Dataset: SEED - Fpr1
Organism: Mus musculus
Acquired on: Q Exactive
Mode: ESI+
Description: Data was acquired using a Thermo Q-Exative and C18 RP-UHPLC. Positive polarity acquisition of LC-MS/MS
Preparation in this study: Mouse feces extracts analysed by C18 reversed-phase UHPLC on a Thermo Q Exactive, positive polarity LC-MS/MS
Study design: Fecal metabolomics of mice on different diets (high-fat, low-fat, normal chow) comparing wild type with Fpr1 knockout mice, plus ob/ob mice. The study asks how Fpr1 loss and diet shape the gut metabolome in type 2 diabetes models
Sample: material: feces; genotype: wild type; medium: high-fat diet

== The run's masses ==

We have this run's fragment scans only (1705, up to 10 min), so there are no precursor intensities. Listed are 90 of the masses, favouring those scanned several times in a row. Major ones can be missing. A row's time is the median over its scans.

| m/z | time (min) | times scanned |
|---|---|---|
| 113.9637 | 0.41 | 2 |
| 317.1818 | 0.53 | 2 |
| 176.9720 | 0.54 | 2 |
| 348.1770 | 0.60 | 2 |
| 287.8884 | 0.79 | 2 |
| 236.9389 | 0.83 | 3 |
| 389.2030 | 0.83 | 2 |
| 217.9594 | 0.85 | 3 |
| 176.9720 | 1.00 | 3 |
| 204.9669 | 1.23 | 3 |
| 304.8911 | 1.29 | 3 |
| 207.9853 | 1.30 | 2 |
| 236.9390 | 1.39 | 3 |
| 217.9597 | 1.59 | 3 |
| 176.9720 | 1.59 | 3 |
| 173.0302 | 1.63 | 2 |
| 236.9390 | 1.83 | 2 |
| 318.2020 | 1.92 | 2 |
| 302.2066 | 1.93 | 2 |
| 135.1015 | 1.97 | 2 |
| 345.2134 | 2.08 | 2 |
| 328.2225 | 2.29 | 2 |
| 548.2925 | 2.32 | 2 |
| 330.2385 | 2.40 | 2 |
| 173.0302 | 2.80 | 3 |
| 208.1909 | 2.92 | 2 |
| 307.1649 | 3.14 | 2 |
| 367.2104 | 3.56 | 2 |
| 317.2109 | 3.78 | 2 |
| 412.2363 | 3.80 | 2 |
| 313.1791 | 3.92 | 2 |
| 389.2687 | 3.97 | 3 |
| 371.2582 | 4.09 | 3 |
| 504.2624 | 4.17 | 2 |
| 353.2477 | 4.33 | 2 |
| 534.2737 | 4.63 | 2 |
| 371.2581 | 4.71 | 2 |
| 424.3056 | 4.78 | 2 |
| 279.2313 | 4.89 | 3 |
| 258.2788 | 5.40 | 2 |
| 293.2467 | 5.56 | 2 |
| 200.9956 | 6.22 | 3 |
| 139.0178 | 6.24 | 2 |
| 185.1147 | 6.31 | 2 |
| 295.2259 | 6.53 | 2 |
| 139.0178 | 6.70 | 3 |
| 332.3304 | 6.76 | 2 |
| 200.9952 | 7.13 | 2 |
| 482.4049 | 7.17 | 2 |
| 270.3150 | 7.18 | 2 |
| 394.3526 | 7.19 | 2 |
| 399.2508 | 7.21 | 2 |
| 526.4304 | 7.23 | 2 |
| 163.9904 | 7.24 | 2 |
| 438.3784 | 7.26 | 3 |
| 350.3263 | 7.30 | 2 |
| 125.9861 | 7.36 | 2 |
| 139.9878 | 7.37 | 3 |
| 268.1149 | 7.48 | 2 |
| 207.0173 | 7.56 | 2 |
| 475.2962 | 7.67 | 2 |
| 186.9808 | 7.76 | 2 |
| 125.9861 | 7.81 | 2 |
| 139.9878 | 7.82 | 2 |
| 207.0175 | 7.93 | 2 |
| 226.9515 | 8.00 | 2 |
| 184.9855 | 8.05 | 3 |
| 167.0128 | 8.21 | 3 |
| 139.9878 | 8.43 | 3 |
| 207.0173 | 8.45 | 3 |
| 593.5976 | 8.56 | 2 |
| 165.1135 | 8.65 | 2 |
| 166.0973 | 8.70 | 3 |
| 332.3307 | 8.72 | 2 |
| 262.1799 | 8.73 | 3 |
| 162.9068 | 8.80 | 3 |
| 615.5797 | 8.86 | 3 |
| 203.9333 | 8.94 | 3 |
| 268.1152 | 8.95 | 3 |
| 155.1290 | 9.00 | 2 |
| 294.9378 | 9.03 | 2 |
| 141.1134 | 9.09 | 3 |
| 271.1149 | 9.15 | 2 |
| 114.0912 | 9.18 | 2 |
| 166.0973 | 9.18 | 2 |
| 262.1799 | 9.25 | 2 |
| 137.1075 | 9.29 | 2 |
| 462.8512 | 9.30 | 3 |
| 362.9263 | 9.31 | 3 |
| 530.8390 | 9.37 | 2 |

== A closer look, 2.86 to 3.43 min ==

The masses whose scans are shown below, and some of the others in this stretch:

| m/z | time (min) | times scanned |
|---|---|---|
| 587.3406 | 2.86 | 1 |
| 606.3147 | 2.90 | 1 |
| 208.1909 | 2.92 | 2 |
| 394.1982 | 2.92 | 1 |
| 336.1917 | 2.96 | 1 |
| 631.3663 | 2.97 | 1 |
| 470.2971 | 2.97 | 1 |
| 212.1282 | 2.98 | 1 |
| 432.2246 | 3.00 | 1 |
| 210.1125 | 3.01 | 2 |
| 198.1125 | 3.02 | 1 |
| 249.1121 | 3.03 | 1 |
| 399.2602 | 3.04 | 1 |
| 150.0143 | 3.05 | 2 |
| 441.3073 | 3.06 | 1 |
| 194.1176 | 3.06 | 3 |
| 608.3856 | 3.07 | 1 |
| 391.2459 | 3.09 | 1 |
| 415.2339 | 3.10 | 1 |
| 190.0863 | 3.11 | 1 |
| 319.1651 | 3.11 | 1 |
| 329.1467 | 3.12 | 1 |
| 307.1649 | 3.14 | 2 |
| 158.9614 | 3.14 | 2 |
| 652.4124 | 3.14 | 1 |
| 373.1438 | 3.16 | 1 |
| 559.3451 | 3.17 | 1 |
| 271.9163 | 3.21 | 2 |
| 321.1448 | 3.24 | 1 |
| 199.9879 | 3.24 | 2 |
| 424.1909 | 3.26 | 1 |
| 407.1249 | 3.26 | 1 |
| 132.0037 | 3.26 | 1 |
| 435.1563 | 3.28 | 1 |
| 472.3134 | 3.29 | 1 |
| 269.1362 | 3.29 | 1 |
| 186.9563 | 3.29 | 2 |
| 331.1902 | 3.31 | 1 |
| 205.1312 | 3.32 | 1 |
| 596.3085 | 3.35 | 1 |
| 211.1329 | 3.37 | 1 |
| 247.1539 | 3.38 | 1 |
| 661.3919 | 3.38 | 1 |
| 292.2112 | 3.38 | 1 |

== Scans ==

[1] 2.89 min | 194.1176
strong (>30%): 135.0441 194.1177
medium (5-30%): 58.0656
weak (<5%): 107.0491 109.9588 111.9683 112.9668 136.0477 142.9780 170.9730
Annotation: Tentatively (4-carboxyphenyl)methyl-trimethylazanium, C[N+](C)(C)Cc1ccc(C(=O)O)cc1 (C11H16NO2, [M]+). Estimated probability 0.57.
Possible structures for C11H16NO2 [M]+ (probability): (4-carboxyphenyl)methyl-trimethylazanium, C[N+](C)(C)Cc1ccc(C(=O)O)cc1: 0.57 | (3-carboxyphenyl)methyl-trimethylazanium, C[N+](C)(C)Cc1cccc(C(=O)O)c1: 0.06 | other: 0.37
Peak formulas, by exact mass: 58.0656: C3H8N+ | 107.0491: C7H7O+ loss of C4H9NO | 135.0441: C8H7O2+ loss of C3H9N | 194.1177: C11H16NO2+ (precursor)

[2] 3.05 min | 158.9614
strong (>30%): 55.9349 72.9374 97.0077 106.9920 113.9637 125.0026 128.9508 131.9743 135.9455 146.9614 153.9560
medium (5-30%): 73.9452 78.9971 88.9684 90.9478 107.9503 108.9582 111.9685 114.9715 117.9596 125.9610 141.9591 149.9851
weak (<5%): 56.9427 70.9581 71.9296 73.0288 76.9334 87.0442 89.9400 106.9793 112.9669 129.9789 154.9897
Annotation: Likely salt cluster ion. Estimated probability 0.80.

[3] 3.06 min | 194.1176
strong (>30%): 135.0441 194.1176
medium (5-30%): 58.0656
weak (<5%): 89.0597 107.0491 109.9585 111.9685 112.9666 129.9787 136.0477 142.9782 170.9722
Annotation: Tentatively (4-carboxyphenyl)methyl-trimethylazanium, C[N+](C)(C)Cc1ccc(C(=O)O)cc1 (C11H16NO2, [M]+). Estimated probability 0.57.
Possible structures for C11H16NO2 [M]+ (probability): (4-carboxyphenyl)methyl-trimethylazanium, C[N+](C)(C)Cc1ccc(C(=O)O)cc1: 0.57 | (3-carboxyphenyl)methyl-trimethylazanium, C[N+](C)(C)Cc1cccc(C(=O)O)c1: 0.06 | other: 0.37
Peak formulas, by exact mass: 58.0656: C3H8N+ | 107.0491: C7H7O+ loss of C4H9NO | 135.0441: C8H7O2+ loss of C3H9N | 194.1176: C11H16NO2+ (precursor)

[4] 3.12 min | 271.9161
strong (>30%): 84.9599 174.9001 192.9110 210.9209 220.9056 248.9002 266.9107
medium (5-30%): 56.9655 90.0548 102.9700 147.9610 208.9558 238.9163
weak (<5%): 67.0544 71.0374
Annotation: Likely inorganic or metal-containing ion. Estimated probability 0.80.

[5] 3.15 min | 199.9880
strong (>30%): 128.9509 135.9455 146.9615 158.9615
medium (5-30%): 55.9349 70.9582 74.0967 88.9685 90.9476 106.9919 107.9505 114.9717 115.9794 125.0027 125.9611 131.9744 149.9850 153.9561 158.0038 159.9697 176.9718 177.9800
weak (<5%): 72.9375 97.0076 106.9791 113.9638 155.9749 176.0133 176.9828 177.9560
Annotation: Likely inorganic or metal-containing ion. Estimated probability 0.80.

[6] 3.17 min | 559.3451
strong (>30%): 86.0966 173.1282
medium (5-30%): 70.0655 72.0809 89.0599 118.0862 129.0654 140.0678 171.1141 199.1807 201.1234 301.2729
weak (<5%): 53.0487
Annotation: Small ions: 129.0654 C5H9N2O2+, 118.0862 C5H12NO2+, 89.0599 C4H9O2+, 86.0966 C5H12N+, 72.0809 C4H10N+, 70.0655 C4H8N+.

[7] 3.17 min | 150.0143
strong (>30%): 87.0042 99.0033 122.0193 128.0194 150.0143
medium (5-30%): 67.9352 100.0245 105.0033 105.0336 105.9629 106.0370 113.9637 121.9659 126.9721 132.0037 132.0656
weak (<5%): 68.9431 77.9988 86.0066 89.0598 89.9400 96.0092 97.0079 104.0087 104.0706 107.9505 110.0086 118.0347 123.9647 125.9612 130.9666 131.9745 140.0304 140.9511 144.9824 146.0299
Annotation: Precursor loses H2O to 132.0037, CO to 122.0193.

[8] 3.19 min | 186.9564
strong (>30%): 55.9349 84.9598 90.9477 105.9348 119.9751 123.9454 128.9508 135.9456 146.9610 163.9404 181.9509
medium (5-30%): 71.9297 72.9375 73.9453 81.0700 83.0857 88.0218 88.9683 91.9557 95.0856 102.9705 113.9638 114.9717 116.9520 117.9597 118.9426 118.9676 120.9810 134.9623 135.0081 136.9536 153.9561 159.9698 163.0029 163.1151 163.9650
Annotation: Likely inorganic or metal-containing ion. Estimated probability 0.80.

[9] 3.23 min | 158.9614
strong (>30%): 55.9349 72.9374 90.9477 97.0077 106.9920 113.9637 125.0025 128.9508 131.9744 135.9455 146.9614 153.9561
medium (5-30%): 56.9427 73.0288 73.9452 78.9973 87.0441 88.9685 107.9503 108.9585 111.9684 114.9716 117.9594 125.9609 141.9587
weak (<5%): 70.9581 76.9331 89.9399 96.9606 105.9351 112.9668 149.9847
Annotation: Likely salt cluster ion. Estimated probability 0.80.

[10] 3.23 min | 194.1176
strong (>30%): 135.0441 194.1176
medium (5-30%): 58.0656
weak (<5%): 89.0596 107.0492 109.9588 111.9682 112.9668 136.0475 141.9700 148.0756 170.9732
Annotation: Tentatively (4-carboxyphenyl)methyl-trimethylazanium, C[N+](C)(C)Cc1ccc(C(=O)O)cc1 (C11H16NO2, [M]+). Estimated probability 0.57.
Possible structures for C11H16NO2 [M]+ (probability): (4-carboxyphenyl)methyl-trimethylazanium, C[N+](C)(C)Cc1ccc(C(=O)O)cc1: 0.57 | (3-carboxyphenyl)methyl-trimethylazanium, C[N+](C)(C)Cc1cccc(C(=O)O)c1: 0.06 | other: 0.37
Peak formulas, by exact mass: 58.0656: C3H8N+ | 107.0492: C7H7O+ loss of C4H9NO | 135.0441: C8H7O2+ loss of C3H9N | 194.1176: C11H16NO2+ (precursor)

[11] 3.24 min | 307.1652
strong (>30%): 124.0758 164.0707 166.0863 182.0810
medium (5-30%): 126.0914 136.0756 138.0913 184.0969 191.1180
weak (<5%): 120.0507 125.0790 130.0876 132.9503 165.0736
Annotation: Ion formula probably C16H23N2O4+. A better scan would help confirm this. Estimated probability 0.70.
Peak formulas, by exact mass: 124.0758: C7H10NO+ | 126.0914: C7H12NO+ | 136.0756: C8H10NO+ | 138.0913: C8H12NO+ | 164.0707: C9H10NO2+ | 166.0863: C9H12NO2+ | 182.0810: C9H12NO3+ | 184.0969: C9H14NO3+ | 191.1180: C11H15N2O+

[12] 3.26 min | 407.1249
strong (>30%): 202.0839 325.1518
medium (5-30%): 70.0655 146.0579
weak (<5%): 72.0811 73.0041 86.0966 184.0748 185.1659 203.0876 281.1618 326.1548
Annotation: Small ions: 70.0655 C4H8N+. Tentative formulas, best first: C17H24N2NaO6S+, score 0.10.

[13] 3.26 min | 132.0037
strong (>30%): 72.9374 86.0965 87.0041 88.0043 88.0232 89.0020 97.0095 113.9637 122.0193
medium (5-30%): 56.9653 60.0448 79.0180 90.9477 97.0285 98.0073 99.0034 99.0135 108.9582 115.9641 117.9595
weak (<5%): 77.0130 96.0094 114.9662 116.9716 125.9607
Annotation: Unknown.

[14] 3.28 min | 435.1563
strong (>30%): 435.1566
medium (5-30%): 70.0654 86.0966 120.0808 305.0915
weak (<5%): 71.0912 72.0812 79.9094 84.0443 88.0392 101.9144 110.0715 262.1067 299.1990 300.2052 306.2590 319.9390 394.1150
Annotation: Ion C19H28N2NaO6S+, likely [M+Na]+ of C19H28N2O6S; structure open. Another ion of the same compound would help confirm this. Estimated probability 0.84.
Peak formulas, by exact mass: 70.0654: C4H8N+ | 72.0812: C4H10N+ | 84.0443: C4H6NO+ | 86.0966: C5H12N+ | 88.0392: C3H6NO2+ | 120.0808: C8H10N+ | 262.1067: C14H16NO4+ | 299.1990: C18H28NaO2+ | 435.1566: C19H28N2NaO6S+ (precursor)

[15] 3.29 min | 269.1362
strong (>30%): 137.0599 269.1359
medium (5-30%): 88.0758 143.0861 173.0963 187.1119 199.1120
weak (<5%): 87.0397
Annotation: Ion C12H22NaO5+, likely [M+Na]+ of C12H22O5; structure open. Another ion of the same compound would help confirm this. Estimated probability 0.88.
Peak formulas, by exact mass: 137.0599: C8H9O2+ | 143.0861: C11H11+ | 173.0963: C12H13O+ | 269.1359: C12H22NaO5+ (precursor)

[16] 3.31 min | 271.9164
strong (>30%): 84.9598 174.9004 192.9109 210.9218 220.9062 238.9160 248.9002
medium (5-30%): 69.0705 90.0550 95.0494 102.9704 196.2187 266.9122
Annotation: Likely inorganic or metal-containing ion. Estimated probability 0.80.

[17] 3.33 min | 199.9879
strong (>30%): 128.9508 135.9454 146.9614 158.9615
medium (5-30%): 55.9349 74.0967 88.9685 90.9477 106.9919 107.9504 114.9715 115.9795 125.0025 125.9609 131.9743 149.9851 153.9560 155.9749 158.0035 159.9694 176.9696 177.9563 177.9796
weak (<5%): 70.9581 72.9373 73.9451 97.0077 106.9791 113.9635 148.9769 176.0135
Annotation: Likely inorganic or metal-containing ion. Estimated probability 0.80.

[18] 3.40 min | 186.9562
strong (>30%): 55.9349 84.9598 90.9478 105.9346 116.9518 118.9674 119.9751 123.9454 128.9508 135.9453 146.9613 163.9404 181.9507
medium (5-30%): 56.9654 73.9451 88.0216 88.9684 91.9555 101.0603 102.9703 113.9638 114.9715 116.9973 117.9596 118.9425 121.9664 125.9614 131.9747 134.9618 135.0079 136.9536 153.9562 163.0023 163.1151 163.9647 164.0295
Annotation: Likely inorganic or metal-containing ion. Estimated probability 0.80.

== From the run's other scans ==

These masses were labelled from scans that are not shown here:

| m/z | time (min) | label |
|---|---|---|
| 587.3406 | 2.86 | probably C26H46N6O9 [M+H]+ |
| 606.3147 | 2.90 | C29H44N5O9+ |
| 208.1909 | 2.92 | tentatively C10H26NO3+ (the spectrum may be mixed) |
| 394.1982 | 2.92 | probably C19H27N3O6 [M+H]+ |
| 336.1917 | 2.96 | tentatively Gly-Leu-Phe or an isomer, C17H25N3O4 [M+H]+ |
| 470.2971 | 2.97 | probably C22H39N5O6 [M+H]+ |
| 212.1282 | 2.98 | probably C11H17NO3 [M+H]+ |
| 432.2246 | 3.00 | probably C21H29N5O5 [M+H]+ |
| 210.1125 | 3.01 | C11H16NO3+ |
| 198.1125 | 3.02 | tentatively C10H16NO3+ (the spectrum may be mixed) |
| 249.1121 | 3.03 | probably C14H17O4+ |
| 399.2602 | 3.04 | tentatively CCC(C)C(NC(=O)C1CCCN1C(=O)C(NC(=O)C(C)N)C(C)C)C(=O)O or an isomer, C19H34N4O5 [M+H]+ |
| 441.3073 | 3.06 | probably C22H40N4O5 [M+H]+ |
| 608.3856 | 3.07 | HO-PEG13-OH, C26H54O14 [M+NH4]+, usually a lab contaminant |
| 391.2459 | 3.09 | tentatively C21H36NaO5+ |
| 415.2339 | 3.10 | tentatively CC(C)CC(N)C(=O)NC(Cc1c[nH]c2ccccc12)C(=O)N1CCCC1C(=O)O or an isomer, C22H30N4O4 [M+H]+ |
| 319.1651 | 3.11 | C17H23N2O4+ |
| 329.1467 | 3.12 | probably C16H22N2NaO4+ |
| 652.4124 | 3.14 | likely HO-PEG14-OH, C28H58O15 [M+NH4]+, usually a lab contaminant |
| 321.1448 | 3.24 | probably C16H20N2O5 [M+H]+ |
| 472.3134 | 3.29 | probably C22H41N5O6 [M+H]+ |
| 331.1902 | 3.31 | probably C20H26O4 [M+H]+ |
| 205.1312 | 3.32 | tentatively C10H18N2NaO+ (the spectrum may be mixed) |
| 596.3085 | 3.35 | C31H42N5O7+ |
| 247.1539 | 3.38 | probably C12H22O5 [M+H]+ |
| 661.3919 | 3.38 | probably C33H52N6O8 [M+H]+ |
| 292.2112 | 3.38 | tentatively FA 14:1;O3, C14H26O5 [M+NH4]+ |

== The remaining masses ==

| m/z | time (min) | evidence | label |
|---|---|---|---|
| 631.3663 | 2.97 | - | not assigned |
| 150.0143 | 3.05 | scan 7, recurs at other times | not assigned (perhaps background, or a peak's tail) |
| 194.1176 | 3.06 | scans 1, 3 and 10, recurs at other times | tentatively (4-carboxyphenyl)methyl-trimethylazanium, C11H16NO2 [M]+, usually a lab contaminant (perhaps background, or a peak's tail) |
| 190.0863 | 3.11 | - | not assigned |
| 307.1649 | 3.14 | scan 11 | tentatively C16H23N2O4+ |
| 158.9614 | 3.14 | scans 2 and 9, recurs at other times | probably a salt cluster ion (perhaps background, or a peak's tail) |
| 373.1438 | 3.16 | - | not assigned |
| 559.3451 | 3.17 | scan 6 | not assigned |
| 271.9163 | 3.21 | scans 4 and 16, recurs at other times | probably an inorganic or metal-containing ion (perhaps background, or a peak's tail) |
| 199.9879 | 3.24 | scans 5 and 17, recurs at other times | probably an inorganic or metal-containing ion (perhaps background, or a peak's tail) |
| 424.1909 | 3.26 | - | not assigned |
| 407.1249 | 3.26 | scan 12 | not assigned |
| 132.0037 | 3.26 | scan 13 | not assigned |
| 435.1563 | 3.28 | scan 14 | probably C19H28N2O6S [M+Na]+ |
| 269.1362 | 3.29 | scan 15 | probably C12H22O5 [M+Na]+ |
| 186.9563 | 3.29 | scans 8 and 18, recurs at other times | probably an inorganic or metal-containing ion (perhaps background, or a peak's tail) |
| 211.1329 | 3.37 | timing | probably [M+H-2H2O]+ of the molecule that gives 247.1539 (C12H22O5) |

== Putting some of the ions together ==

- At 3.38 min, 2 masses probably come from one molecule, C12H22O5: 247.1539 [M+H]+ and 211.1329 [M+H-2H2O]+.